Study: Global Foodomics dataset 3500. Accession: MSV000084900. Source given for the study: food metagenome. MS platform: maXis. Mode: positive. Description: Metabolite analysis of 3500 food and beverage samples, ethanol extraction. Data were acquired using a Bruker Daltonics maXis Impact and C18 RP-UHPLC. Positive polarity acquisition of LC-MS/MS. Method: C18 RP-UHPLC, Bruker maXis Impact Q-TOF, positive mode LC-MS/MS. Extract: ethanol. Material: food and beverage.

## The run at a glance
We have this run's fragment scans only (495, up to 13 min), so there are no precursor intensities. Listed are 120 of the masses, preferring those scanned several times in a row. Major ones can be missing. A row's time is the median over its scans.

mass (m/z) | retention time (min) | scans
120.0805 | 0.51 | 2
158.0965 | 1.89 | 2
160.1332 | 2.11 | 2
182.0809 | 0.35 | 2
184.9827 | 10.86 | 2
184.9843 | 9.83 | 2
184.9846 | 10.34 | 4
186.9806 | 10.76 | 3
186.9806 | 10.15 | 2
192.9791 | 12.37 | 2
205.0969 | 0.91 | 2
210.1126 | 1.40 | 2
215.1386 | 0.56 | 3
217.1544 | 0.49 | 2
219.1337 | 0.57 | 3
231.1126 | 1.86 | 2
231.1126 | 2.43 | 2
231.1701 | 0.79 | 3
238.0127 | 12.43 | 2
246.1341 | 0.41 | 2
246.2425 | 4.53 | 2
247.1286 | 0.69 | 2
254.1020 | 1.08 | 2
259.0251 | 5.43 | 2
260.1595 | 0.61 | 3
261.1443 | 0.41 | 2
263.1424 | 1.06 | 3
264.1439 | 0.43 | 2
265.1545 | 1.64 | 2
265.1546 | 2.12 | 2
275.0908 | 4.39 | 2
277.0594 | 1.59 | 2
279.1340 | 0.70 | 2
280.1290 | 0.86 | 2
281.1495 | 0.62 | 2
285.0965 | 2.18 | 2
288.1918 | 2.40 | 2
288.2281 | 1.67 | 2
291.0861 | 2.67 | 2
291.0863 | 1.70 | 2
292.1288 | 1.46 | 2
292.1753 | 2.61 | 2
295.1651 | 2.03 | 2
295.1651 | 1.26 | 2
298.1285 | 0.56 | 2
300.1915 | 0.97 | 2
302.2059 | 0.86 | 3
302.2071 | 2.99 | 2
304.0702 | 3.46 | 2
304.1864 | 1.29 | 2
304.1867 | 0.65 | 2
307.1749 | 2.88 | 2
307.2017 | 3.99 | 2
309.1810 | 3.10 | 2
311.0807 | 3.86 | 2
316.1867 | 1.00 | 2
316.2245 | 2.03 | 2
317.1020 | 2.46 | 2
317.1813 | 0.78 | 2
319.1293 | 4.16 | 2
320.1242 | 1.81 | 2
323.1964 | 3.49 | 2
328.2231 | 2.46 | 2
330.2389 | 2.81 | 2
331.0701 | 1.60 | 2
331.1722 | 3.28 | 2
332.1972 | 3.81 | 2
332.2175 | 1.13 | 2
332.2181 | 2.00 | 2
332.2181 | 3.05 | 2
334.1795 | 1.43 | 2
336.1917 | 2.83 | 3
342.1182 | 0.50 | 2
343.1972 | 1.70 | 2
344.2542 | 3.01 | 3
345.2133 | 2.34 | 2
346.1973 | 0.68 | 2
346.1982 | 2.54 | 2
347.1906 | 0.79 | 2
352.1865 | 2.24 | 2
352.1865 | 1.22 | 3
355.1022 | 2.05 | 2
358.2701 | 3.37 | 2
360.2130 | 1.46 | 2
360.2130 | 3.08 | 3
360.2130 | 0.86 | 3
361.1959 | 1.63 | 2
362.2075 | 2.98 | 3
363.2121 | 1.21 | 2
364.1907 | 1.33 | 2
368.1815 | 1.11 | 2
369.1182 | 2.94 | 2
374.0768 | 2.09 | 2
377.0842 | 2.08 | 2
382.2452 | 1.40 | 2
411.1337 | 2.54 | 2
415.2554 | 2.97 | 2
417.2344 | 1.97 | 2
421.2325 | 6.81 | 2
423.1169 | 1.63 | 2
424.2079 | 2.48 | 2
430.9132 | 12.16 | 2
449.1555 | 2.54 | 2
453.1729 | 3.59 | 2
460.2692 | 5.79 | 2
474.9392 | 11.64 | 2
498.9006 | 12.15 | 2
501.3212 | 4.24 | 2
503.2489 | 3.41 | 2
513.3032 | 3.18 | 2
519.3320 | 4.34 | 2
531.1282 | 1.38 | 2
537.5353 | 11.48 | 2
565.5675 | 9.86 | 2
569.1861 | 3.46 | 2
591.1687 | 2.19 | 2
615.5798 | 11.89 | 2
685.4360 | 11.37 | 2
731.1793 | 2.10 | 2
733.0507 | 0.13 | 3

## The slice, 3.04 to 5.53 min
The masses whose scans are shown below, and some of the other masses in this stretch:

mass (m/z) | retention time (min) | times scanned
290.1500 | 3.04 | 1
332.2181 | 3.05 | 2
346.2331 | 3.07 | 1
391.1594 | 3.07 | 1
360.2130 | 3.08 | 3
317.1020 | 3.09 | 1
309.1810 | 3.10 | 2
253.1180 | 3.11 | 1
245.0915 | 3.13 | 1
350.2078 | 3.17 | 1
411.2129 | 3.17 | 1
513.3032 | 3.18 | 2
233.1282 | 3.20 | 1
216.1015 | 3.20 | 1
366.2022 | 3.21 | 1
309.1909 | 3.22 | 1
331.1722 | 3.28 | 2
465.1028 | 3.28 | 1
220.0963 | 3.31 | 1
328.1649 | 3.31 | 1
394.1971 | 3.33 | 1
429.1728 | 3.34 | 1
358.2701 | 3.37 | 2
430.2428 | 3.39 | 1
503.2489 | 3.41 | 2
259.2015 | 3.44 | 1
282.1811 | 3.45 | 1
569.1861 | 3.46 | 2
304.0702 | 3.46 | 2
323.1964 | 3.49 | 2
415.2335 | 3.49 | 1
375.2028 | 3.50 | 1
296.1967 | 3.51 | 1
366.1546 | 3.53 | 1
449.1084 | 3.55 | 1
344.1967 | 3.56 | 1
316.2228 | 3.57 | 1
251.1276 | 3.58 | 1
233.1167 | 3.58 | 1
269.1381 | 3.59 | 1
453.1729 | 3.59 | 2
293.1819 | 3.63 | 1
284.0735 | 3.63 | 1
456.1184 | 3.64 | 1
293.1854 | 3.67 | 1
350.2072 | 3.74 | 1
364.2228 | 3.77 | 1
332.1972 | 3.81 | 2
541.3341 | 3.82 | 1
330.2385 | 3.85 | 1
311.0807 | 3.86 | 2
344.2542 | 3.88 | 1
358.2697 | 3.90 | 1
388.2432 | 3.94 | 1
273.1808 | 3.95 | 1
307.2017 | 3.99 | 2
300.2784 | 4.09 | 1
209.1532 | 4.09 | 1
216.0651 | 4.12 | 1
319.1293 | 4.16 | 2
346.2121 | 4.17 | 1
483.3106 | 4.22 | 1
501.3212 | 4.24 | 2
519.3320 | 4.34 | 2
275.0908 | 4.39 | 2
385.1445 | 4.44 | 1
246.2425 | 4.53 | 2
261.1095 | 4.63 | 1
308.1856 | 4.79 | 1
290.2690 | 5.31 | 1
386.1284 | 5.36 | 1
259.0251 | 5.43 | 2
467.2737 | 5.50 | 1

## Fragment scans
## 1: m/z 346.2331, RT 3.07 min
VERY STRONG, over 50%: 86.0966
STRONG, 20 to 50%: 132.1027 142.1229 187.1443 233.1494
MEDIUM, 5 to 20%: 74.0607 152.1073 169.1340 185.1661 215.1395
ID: Tentatively Thr-Leu-Ile, CCC(C)C(NC(=O)C(CC(C)C)NC(=O)C(N)C(C)O)C(=O)O or a related isomer (C16H31N3O5, [M+H]+).
Assigned peaks: 233.1494 = C10H21N2O4+; 215.1395 = C10H19N2O3+; 187.1443 = C9H19N2O2+; 169.1340 = C9H17N2O+; 152.1073 = C9H14NO+; 142.1229 = C8H16NO+; 132.1027 = C6H14NO2+; 86.0966 = C5H12N+; 74.0607 = C3H8NO+

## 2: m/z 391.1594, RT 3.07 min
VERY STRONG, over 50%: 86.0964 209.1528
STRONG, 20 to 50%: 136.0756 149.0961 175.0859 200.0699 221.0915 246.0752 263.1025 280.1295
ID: Fragments with one fitting formula: 149.0961 C10H13O+, 136.0756 C8H10NO+, 86.0964 C5H12N+.

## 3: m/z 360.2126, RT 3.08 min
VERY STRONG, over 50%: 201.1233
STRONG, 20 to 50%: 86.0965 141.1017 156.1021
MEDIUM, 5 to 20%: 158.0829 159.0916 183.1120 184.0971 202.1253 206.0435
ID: C16H30N3O6+; most likely C16H29N3O6 as [M+H]+. No structure assigned. Class: Polypeptides.
Possible structures for C16H29N3O6 [M+H]+ (probability): Asp-Ile-Ile, CCC(C)C(NC(=O)C(NC(=O)C(N)CC(=O)O)C(C)CC)C(=O)O 11%; Asp-Leu-Ile, CCC(C)C(NC(=O)C(CC(C)C)NC(=O)C(N)CC(=O)O)C(=O)O 8%; Asp-Leu-Leu, CC(C)CC(NC(=O)C(CC(C)C)NC(=O)C(N)CC(=O)O)C(=O)O 7%; Asp-Ile-Leu, CCC(C)C(NC(=O)C(N)CC(=O)O)C(=O)NC(CC(C)C)C(=O)O 7%; other 67%
Assigned peaks: 201.1233 = C9H17N2O3+; 184.0971 = C9H14NO3+; 183.1120 = C9H15N2O2+; 159.0916 = C10H11N2+; 156.1021 = C8H14NO2+; 141.1017 = C7H13N2O+; 86.0965 = C5H12N+

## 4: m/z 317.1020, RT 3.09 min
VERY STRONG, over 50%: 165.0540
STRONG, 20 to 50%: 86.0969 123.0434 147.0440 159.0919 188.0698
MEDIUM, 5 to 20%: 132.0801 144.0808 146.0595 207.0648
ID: Fragments with one fitting formula: 159.0919 C10H11N2+, 144.0808 C10H10N+, 132.0801 C9H10N+.

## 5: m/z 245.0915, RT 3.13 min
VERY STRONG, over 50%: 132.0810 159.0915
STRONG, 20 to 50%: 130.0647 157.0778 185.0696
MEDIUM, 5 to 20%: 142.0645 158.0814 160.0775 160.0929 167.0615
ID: C13H13N2O3+; most likely C13H12N2O3 as [M+H]+. No structure assigned. Class: Indoles and derivatives.
Possible structures for C13H12N2O3 [M+H]+ (probability): O=C(O)CC(=O)NC=Cc1c[nH]c2ccccc12 (in silico) 5%; 4-(1H-indol-3-yl)-2-oxopyrrolidine-3-carboxylic acid, O=C(O)C1C(=O)NCC1c1c[nH]c2ccccc12 5%; other 90%
Assigned peaks: 159.0915 = C10H11N2+ (C3H2O3 lost); 142.0645 = C10H8N+; 132.0810 = C9H10N+; 130.0647 = C9H8N+

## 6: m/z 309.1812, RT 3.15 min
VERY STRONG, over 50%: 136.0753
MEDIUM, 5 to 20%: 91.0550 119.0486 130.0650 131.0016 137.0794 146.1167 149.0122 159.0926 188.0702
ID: C16H25N2O4+; most likely C16H24N2O4 as [M+H]+. No structure assigned. Class: Carboxylic acids and derivatives.
Assigned peaks: 146.1167 = C7H16NO2+; 136.0753 = C8H10NO+; 130.0650 = C9H8N+; 119.0486 = C8H7O+; 91.0550 = C7H7+

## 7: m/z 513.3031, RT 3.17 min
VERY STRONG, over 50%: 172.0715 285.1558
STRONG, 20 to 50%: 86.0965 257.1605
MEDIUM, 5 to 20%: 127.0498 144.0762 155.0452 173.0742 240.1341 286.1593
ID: C23H41N6O7+; most likely C23H40N6O7 as [M+H]+. No structure assigned. Class: Polypeptides.
Assigned peaks: 285.1558 = C12H21N4O4+; 257.1605 = C11H21N4O3+; 240.1341 = C11H18N3O3+; 172.0715 = C6H10N3O3+; 155.0452 = C6H7N2O3+; 144.0762 = C5H10N3O2+; 127.0498 = C5H7N2O2+; 86.0965 = C5H12N+

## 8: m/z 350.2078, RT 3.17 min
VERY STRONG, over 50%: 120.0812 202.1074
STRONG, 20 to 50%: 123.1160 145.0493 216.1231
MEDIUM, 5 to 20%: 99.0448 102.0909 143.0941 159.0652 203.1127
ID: Best ion formula, uncertain: C18H28N3O4+. Another ion of the same compound would help confirm this.
Assigned peaks: 216.1231 = C10H18NO4+; 202.1074 = C9H16NO4+; 159.0652 = C7H11O4+; 145.0493 = C6H9O4+; 123.1160 = C9H15+; 120.0812 = C8H10N+; 102.0909 = C5H12NO+; 99.0448 = C5H7O2+

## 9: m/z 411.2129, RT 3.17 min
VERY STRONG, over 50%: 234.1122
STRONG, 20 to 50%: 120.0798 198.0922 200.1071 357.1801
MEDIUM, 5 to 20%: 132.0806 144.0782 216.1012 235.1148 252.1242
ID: Precursor loses 3 H2O to 357.1801. Fragments with one fitting formula: 132.0806 C9H10N+.

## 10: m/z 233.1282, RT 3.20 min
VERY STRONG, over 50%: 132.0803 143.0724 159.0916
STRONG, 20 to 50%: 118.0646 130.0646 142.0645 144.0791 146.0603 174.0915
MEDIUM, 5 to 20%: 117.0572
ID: C13H16N2O2, seen as [M+H]+. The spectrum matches Tryptophan ethyl ester, CCOC(=O)C(N)Cc1c[nH]c2ccccc12 (MSI level 2). Class: Carboxylic acids and derivatives.
Assigned peaks: 174.0915 = C11H12NO+ (C2H5NO lost); 159.0916 = C10H11N2+ tryptophan immonium; 146.0603 = C9H8NO+ (C4H9NO lost); 143.0724 = C10H9N+•; 142.0645 = C10H8N+ (C3H9NO2 lost); 132.0803 = C9H10N+; 130.0646 = C9H8N+ indolylmethyl (quinolinium); 118.0646 = C8H8N+; 117.0572 = C8H7N+•

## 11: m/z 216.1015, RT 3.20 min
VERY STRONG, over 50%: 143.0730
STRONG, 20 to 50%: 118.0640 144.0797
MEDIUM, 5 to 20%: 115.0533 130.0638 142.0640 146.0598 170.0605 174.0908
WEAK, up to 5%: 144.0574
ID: Elutes with scan 10, and the two masses fit one molecule, C13H16N2O2, as [M+H]+ there and [M+H-NH3]+ here. So this ion is probably C13H14NO2+.
Assigned peaks: 174.0908 = C11H12NO+ (C2H2O lost); 170.0605 = C11H8NO+ (C2H6O lost); 146.0598 = C9H8NO+ (C4H6O lost); 144.0797 = C10H10N+ (C3H4O2 lost); 143.0730 = C10H9N+•; 142.0640 = C10H8N+ (C3H6O2 lost); 118.0640 = C8H8N+ (C5H6O2 lost); 115.0533 = C9H7+

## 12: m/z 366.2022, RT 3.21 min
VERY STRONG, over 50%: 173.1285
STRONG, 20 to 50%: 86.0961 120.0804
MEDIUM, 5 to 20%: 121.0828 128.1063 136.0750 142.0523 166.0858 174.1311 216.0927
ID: Tentatively Ser-Leu-Phe, CC(C)CC(NC(=O)C(N)CO)C(=O)NC(Cc1ccccc1)C(=O)O or a related isomer (C18H27N3O5, [M+H]+). Class: Polypeptides.
Possible structures for C18H27N3O5 [M+H]+ (probability): Ser-Leu-Phe, CC(C)CC(NC(=O)C(N)CO)C(=O)NC(Cc1ccccc1)C(=O)O 26%; Ser-Ile-Phe, CCC(C)C(NC(=O)C(N)CO)C(=O)NC(Cc1ccccc1)C(=O)O 7%; other 67%
Assigned peaks: 173.1285 = C8H17N2O2+; 166.0858 = C9H12NO2+; 136.0750 = C8H10NO+; 128.1063 = C7H14NO+; 120.0804 = C8H10N+; 86.0961 = C5H12N+

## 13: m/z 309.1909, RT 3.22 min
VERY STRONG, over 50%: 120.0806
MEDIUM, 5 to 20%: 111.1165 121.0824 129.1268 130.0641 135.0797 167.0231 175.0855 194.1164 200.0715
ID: Precursor loses C6H12O6 to 129.1268. Fragments with one fitting formula: 129.1268 C8H17O+, 120.0806 C8H10N+, 111.1165 C8H15+.

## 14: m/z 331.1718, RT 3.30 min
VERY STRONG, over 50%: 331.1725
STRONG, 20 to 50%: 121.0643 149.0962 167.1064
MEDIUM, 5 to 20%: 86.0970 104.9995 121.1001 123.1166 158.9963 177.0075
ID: Fragments with one fitting formula: 149.0962 C10H13O+, 123.1166 C9H15+, 121.0643 C8H9O+.

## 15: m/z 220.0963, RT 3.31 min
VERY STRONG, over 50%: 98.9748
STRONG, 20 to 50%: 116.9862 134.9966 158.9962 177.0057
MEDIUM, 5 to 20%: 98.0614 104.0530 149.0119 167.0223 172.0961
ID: Reads as calcium adduct ion (CaC6H18N3O3+).

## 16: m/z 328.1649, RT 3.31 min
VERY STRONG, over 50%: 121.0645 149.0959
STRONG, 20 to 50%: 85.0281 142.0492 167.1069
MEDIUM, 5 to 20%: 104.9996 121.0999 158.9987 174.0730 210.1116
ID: Tentative formulas, best first: C18H22N3O3+ 0.54. Top candidate: [M+H]+ of C18H21N3O3. If C18H22N3O3+: peaks explained: 210.1116 C11H16NO3+, 167.1069 C10H15O2+, 149.0959 C10H13O+, 142.0492 C6H8NO3+, 121.0645 C8H9O+, 85.0281 C4H5O2+.

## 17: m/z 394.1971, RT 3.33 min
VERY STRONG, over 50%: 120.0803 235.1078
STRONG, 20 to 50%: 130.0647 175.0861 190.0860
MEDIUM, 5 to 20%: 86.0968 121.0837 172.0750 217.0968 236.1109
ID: C19H28N3O6+; most likely C19H27N3O6 as [M+H]+. No structure assigned. Class: Polypeptides.
Assigned peaks: 235.1078 = C12H15N2O3+; 217.0968 = C12H13N2O2+; 190.0860 = C11H12NO2+; 175.0861 = C10H11N2O+; 172.0750 = C11H10NO+; 130.0647 = C9H8N+; 120.0803 = C8H10N+; 86.0968 = C5H12N+

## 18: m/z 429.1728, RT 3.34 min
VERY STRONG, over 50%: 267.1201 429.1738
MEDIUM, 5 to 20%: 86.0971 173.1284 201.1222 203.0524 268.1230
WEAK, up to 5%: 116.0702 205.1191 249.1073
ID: Precursor loses C6H10O5 to 267.1201. Fragments with one fitting formula: 173.1284 C8H17N2O2+, 116.0702 C5H10NO2+.

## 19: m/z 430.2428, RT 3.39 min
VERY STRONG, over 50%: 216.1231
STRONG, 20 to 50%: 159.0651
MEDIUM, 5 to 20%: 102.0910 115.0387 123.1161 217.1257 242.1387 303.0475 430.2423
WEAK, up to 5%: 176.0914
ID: Likely COC(=O)CCC(=O)OCCN1C(C)(C)CC(OC(=O)CCC(=O)OC)CC1(C)C (C21H35NO8, [M+H]+).
Possible structures for C21H35NO8 [M+H]+ (probability): COC(=O)CCC(=O)OCCN1C(C)(C)CC(OC(=O)CCC(=O)OC)CC1(C)C 78%; other 22%
Assigned peaks: 430.2423 = C21H36NO8+ precursor; 242.1387 = C12H20NO4+; 216.1231 = C10H18NO4+; 159.0651 = C7H11O4+; 123.1161 = C9H15+; 115.0387 = C5H7O3+; 102.0910 = C5H12NO+

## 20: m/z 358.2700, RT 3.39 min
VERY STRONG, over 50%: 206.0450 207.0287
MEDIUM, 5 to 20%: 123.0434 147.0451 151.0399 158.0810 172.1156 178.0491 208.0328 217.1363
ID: The ion is C18H36N3O4+. This scan alone may not settle the call. Much of the strong signal is not assigned to this ion.

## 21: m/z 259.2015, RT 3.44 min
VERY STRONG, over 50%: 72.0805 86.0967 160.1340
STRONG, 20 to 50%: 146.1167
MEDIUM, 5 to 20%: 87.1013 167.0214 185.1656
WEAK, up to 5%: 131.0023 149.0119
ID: C13H27N2O3+; most likely C13H26N2O3 as [M+H]+. No structure assigned. Class: Carboxylic acids and derivatives.
Possible structures for C13H26N2O3 [M+H]+ (probability): CCOC(=O)C(NC(=O)C(N)C(C)C)C(C)CC (in silico) 13%; other 87%
Assigned peaks: 146.1167 = C7H16NO2+; 86.0967 = C5H12N+; 72.0805 = C4H10N+

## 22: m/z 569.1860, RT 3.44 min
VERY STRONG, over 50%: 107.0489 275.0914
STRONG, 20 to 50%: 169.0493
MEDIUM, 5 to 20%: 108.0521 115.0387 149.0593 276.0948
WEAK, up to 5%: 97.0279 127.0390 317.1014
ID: C26H33O14+; most likely C26H32O14 as [M+H]+. No structure assigned. Class: Flavonoids.
Assigned peaks: 317.1014 = C17H17O6+; 275.0914 = C15H15O5+; 169.0493 = C8H9O4+; 149.0593 = C9H9O2+; 127.0390 = C6H7O3+; 115.0387 = C5H7O3+; 107.0489 = C7H7O+; 97.0279 = C5H5O2+

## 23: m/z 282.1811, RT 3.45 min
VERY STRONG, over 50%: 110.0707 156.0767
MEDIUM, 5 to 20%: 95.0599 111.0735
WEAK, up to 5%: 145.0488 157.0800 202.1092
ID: [M+H]+ of C14H23N3O3; probably 3-(1H-imidazol-5-yl)-2-(octanoylamino)propanoic acid, CCCCCCCC(=O)NC(Cc1cnc[nH]1)C(=O)O or a near isomer. Class: Carboxylic acids and derivatives.
Possible structures for C14H23N3O3 [M+H]+ (probability): 3-(1H-imidazol-5-yl)-2-(octanoylamino)propanoic acid, CCCCCCCC(=O)NC(Cc1cnc[nH]1)C(=O)O 18%; other 82%
Assigned peaks: 156.0767 = C6H10N3O2+; 110.0707 = C5H8N3+; 95.0599 = C5H7N2+

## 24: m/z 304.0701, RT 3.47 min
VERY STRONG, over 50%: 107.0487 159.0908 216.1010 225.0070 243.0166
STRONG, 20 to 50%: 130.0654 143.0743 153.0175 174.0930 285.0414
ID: Fragments with one fitting formula: 130.0654 C9H8N+, 107.0487 C7H7O+.

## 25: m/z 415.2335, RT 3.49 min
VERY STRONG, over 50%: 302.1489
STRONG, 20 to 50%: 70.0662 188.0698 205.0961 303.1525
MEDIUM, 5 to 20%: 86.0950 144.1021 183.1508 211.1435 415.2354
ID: Tentatively CCC(C)C(N)C(=O)N1CCCC1C(=O)NC(Cc1c[nH]c2ccccc12)C(=O)O or a related isomer (C22H30N4O4, [M+H]+). Class: Carboxylic acids and derivatives.
Possible structures for C22H30N4O4 [M+H]+ (probability): CCC(C)C(N)C(=O)N1CCCC1C(=O)NC(Cc1c[nH]c2ccccc12)C(=O)O 24%; CC(C)CC(N)C(=O)N1CCCC1C(=O)NC(Cc1c[nH]c2ccccc12)C(=O)O 16%; other 60%
Assigned peaks: 415.2354 = C22H31N4O4+ precursor; 302.1489 = C16H20N3O3+; 211.1435 = C11H19N2O2+; 205.0961 = C11H13N2O2+; 188.0698 = C11H10NO2+; 144.1021 = C7H14NO2+

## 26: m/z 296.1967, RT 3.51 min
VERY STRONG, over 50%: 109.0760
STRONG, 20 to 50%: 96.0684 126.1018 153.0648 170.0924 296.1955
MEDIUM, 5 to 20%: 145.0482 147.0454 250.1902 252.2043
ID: C15H26N3O3+; most likely C15H25N3O3 as [M+H]+. No structure assigned. Class: Carboxylic acids and derivatives.
Possible structures for C15H25N3O3 [M+H]+ (probability): CCCCCCCC(=O)NC(Cc1cncn1C)C(=O)O (in silico) 21%; other 79%
Assigned peaks: 296.1955 = C15H26N3O3+ precursor; 250.1902 = C14H24N3O+ (CH2O2 lost); 170.0924 = C7H12N3O2+; 153.0648 = C7H9N2O2+; 126.1018 = C6H12N3+; 109.0760 = C6H9N2+

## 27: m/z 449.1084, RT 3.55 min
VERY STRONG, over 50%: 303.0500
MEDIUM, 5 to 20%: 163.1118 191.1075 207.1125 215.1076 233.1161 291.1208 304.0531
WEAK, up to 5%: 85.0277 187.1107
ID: The ion is C21H21O11+. Class: Flavonoids.
Assigned peaks: 303.0500 = C15H11O7+; 233.1161 = C14H17O3+; 187.1107 = C13H15O+; 163.1118 = C11H15O+; 85.0277 = C4H5O2+

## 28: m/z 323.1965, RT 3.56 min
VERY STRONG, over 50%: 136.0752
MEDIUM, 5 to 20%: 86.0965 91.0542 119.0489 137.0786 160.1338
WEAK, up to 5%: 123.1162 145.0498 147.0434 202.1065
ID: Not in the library, but it fragments like H-Tyr-Leu-OH (CC(C)CC(NC(=O)C(N)Cc1ccc(O)cc1)C(=O)O) offset by +28.0313 = +C2H4. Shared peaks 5, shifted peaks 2. Formula C17H26N2O4, [M+H]+. Treat the relationship as a lead only.
Assigned peaks: 160.1338 = C8H18NO2+; 147.0434 = C9H7O2+; 136.0752 = C8H10NO+; 119.0489 = C8H7O+; 91.0542 = C7H7+; 86.0965 = C5H12N+

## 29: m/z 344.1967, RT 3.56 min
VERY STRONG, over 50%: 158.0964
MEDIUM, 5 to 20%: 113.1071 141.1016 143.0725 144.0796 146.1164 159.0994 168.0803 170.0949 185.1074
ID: C19H26N3O3+; most likely C19H25N3O3 as [M+H]+. No structure assigned.
Possible structures for C19H25N3O3 [M+H]+ (probability): CC(C)CC(NC(=O)C1Cc2c([nH]c3ccccc23)C(C)N1)C(=O)O (in silico) 8%; CCC(C)C(NC(=O)C1Cc2c([nH]c3ccccc23)C(C)N1)C(=O)O (in silico) 5%; other 87%
Assigned peaks: 185.1074 = C12H13N2+; 168.0803 = C12H10N+; 158.0964 = C11H12N+; 146.1164 = C7H16NO2+; 144.0796 = C10H10N+; 141.1016 = C7H13N2O+; 113.1071 = C6H13N2+

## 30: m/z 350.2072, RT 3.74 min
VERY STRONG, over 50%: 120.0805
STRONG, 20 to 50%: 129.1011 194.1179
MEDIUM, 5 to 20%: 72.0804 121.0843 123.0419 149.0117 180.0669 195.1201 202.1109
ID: C18H28N3O4+; most likely C18H27N3O4 as [M+H]+. No structure assigned.
Possible structures for C18H27N3O4 [M+H]+ (probability): CCOC(=O)C(Cc1ccccc1)NC(=O)C(NC(=O)CN)C(C)C (in silico) 20%; other 80%
Assigned peaks: 194.1179 = C11H16NO2+; 129.1011 = C6H13N2O+; 120.0805 = C8H10N+; 72.0804 = C4H10N+

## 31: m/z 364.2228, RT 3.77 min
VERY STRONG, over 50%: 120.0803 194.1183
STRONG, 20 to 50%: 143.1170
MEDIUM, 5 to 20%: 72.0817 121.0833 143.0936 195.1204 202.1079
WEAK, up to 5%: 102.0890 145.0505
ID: C19H30N3O4+; most likely C19H29N3O4 as [M+H]+. No structure assigned.
Assigned peaks: 202.1079 = C9H16NO4+; 143.1170 = C7H15N2O+; 120.0803 = C8H10N+

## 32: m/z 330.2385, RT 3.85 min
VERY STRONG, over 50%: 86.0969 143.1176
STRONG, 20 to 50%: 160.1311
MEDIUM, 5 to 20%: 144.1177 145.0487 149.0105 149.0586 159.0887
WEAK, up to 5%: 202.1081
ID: C16H32N3O4+; most likely C16H31N3O4 as [M+H]+. No structure assigned.
Assigned peaks: 149.0586 = C9H9O2+; 145.0487 = C6H9O4+; 143.1176 = C7H15N2O+; 86.0969 = C5H12N+

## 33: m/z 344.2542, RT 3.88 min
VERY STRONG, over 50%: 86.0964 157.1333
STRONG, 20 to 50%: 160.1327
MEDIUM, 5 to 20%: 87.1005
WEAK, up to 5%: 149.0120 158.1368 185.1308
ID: C17H34N3O4+; most likely C17H33N3O4 as [M+H]+. No structure assigned. Class: Polypeptides.
Assigned peaks: 160.1327 = C8H18NO2+; 157.1333 = C8H17N2O+; 86.0964 = C5H12N+

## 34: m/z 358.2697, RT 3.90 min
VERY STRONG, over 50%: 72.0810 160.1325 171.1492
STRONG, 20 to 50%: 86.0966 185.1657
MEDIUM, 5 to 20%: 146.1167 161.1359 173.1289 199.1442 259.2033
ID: C18H36N3O4+; most likely C18H35N3O4 as [M+H]+. No structure assigned. Class: Polypeptides.
Possible structures for C18H35N3O4 [M+H]+ (probability): CCOC(=O)C(CC(C)C)NC(=O)C(NC(=O)C(N)C(C)C)C(C)C (in silico) 7%; CCOC(=O)C(NC(=O)C(NC(=O)C(N)C(C)C)C(C)C)C(C)CC (in silico) 3%; other 90%
Assigned peaks: 259.2033 = C16H25N3+•; 199.1442 = C10H19N2O2+; 173.1289 = C8H17N2O2+; 171.1492 = C9H19N2O+; 160.1325 = C8H18NO2+; 146.1167 = C7H16NO2+; 86.0966 = C5H12N+; 72.0810 = C4H10N+

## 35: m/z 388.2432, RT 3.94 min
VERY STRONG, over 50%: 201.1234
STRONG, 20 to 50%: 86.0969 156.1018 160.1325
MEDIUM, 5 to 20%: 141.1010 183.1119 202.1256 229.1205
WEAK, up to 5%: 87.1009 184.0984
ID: C18H34N3O6+; most likely C18H33N3O6 as [M+H]+. No structure assigned. Class: Polypeptides.
Assigned peaks: 201.1234 = C9H17N2O3+; 183.1119 = C9H15N2O2+; 160.1325 = C8H18NO2+; 156.1018 = C8H14NO2+; 141.1010 = C7H13N2O+; 86.0969 = C5H12N+

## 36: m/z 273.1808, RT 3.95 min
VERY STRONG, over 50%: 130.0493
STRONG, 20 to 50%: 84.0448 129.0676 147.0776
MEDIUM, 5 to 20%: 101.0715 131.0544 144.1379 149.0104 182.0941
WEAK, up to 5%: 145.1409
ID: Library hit: CCCCCCCC(=O)NC(CCC(N)=O)C(=O)O; C13H24N2O4; [M+H]+.
Assigned peaks: 144.1379 = C8H18NO+; 130.0493 = C5H8NO3+; 101.0715 = C4H9N2O+; 84.0448 = C4H6NO+

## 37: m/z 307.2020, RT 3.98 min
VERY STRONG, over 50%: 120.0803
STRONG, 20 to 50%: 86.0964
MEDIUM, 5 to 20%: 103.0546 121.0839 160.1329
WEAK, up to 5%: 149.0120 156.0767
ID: C17H27N2O3+; most likely C17H26N2O3 as [M+H]+. No structure assigned. Class: Carboxylic acids and derivatives.
Possible structures for C17H26N2O3 [M+H]+ (probability): CCOC(=O)C(CC(C)C)NC(=O)C(N)Cc1ccccc1 (in silico) 20%; other 80%
Assigned peaks: 160.1329 = C8H18NO2+; 120.0803 = C8H10N+; 103.0546 = C8H7+; 86.0964 = C5H12N+

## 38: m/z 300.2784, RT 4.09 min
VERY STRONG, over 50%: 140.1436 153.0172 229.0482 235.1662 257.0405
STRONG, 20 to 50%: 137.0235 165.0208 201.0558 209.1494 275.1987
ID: Not annotated.

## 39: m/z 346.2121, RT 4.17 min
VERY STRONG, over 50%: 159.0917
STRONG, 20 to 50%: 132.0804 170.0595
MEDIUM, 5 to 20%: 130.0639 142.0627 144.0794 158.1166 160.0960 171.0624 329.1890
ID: [M+H]+ of C19H27N3O3; probably CCOC(=O)C(CC(C)C)NC(=O)C(N)Cc1c[nH]c2ccccc12 or a near isomer. Class: Carboxylic acids and derivatives.
Assigned peaks: 170.0595 = C11H8NO+; 159.0917 = C10H11N2+; 158.1166 = C8H16NO2+; 132.0804 = C9H10N+; 130.0639 = C9H8N+

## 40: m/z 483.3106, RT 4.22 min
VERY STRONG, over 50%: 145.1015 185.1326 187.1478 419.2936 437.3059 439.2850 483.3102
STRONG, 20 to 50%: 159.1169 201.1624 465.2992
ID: The ion is C30H43O5+.
Assigned peaks: 483.3102 = C30H43O5+ precursor; 465.2992 = C30H41O4+ (H2O lost); 439.2850 = C28H39O4+ (C2H4O lost); 419.2936 = C29H39O2+ (CH2O2 + H2O lost); 187.1478 = C14H19+; 185.1326 = C14H17+; 159.1169 = C12H15+; 145.1015 = C11H13+

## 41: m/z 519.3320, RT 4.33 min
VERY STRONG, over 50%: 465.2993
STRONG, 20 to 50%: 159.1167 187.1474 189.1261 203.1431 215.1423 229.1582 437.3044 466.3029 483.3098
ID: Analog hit: a known compound | CC1CCC2(C(=O)O)CCC3(C)C(=CCC4C5(C)C(O)C(O)C(O)C(C)(C)C5CCC43C)C2C1(C)O | [M+H]+ | delta +13.9793 | +O -H2. 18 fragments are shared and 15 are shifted. Formula C30H46O7, [M+H]+. Treat the relationship as a lead only.
Assigned peaks: 483.3098 = C30H43O5+ (2 H2O lost); 465.2993 = C30H41O4+ (3 H2O lost); 437.3044 = C29H41O3+; 229.1582 = C16H21O+; 215.1423 = C15H19O+; 203.1431 = C14H19O+; 189.1261 = C13H17O+; 187.1474 = C14H19+; 159.1167 = C12H15+

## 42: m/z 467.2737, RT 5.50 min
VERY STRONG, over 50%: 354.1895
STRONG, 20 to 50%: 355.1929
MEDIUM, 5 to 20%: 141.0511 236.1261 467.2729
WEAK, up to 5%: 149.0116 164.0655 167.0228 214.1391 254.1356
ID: C22H40N2NaO7+; most likely C22H40N2O7 as [M+Na]+. No structure assigned. Class: Peptidomimetics.
Assigned peaks: 467.2729 = C22H40N2NaO7+ precursor; 354.1895 = C18H28NO6+; 236.1261 = C11H19NNaO3+

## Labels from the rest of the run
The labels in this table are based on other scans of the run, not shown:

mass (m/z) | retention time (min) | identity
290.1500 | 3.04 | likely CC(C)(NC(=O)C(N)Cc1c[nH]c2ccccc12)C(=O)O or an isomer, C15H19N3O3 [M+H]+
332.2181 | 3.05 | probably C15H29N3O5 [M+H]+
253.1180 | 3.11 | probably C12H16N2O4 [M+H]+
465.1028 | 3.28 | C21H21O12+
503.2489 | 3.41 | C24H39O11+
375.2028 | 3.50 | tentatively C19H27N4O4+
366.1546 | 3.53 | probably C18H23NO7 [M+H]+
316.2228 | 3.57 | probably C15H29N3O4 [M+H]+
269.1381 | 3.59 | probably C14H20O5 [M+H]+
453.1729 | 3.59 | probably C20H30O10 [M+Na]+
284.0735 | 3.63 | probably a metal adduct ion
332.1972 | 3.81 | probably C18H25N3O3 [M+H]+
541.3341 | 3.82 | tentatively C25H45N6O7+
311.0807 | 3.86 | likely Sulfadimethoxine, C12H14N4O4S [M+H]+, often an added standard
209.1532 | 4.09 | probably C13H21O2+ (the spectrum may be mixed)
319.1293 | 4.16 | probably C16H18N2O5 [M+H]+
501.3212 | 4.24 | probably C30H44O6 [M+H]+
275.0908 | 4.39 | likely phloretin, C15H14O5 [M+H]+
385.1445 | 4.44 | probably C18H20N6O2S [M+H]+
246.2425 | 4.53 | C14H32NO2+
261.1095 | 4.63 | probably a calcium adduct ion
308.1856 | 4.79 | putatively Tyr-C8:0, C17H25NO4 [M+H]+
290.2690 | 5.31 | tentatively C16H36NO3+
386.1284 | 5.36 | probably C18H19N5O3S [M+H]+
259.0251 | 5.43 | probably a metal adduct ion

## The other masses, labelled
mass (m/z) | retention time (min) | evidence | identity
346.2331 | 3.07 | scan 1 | tentatively Thr-Leu-Ile or an isomer, C16H31N3O5 [M+H]+
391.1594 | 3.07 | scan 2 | not assigned
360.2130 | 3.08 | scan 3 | probably C16H29N3O6 [M+H]+
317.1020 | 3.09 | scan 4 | not assigned
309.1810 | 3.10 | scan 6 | probably C16H24N2O4 [M+H]+
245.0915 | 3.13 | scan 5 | probably C13H12N2O3 [M+H]+
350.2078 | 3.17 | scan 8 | tentatively C18H28N3O4+
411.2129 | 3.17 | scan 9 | not assigned
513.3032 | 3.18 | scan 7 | probably C23H40N6O7 [M+H]+
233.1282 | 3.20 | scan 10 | putatively Tryptophan ethyl ester, C13H16N2O2 [M+H]+
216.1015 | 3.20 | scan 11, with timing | probably [M+H-NH3]+ of the molecule that gives 233.1282 (putatively Tryptophan ethyl ester)
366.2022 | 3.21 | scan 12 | tentatively Ser-Leu-Phe or an isomer, C18H27N3O5 [M+H]+
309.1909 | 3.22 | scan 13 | not assigned
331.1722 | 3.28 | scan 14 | not assigned
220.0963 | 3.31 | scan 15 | probably a calcium adduct ion
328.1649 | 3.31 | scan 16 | not assigned
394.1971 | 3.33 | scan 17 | probably C19H27N3O6 [M+H]+
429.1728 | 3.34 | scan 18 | not assigned
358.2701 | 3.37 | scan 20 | probably C18H36N3O4+ (the spectrum may be mixed)
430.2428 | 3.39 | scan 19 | likely COC(=O)CCC(=O)OCCN1C(C)(C)CC(OC(=O)CCC(=O)OC)CC1(C)C, C21H35NO8 [M+H]+, usually a lab contaminant
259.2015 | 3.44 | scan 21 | probably C13H26N2O3 [M+H]+
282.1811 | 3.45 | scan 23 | likely 3-(1H-imidazol-5-yl)-2-(octanoylamino)propanoic acid or an isomer, C14H23N3O3 [M+H]+
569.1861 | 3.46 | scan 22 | probably C26H32O14 [M+H]+
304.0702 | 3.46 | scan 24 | not assigned
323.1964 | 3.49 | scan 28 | probably C17H26N2O4 [M+H]+
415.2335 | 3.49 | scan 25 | tentatively CCC(C)C(N)C(=O)N1CCCC1C(=O)NC(Cc1c[nH]c2ccccc12)C(=O)O or an isomer, C22H30N4O4 [M+H]+
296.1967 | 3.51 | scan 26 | probably C15H25N3O3 [M+H]+
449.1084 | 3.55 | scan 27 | C21H21O11+
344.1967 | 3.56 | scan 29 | probably C19H25N3O3 [M+H]+
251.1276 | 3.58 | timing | probably [M+H-H2O]+ of the molecule that gives 269.1381 (C14H20O5)
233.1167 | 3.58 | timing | probably [M+H-2H2O]+ of the molecule that gives 269.1381 (C14H20O5)
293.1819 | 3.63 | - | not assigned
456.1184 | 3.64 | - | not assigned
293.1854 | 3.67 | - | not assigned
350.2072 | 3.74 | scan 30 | probably C18H27N3O4 [M+H]+
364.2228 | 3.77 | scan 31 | probably C19H29N3O4 [M+H]+
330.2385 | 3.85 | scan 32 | probably C16H31N3O4 [M+H]+
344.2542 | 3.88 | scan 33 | probably C17H33N3O4 [M+H]+
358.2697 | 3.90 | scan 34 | probably C18H35N3O4 [M+H]+
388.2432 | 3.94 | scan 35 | probably C18H33N3O6 [M+H]+
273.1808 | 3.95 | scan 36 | putatively CCCCCCCC(=O)NC(CCC(N)=O)C(=O)O, C13H24N2O4 [M+H]+
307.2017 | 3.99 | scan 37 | probably C17H26N2O3 [M+H]+
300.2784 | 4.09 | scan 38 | not assigned
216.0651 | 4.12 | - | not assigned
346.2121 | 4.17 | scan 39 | likely CCOC(=O)C(CC(C)C)NC(=O)C(N)Cc1c[nH]c2ccccc12 or an isomer, C19H27N3O3 [M+H]+
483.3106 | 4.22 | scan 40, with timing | probably [M+H-H2O]+ of the molecule that gives 501.3212 (C30H44O6)
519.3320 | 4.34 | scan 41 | probably C30H46O7 [M+H]+
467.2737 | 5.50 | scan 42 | probably C22H40N2O7 [M+Na]+

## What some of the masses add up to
- At 3.20 min, 2 masses probably come from one molecule, putatively Tryptophan ethyl ester (C13H16N2O2): 233.1282 [M+H]+ and 216.1015 [M+H-NH3]+.
- At 3.59 min, 3 masses probably come from one molecule, C14H20O5: 269.1381 [M+H]+, 251.1276 [M+H-H2O]+ and 233.1167 [M+H-2H2O]+.
- At 4.24 min, 2 masses probably come from one molecule, C30H44O6: 501.3212 [M+H]+ and 483.3106 [M+H-H2O]+.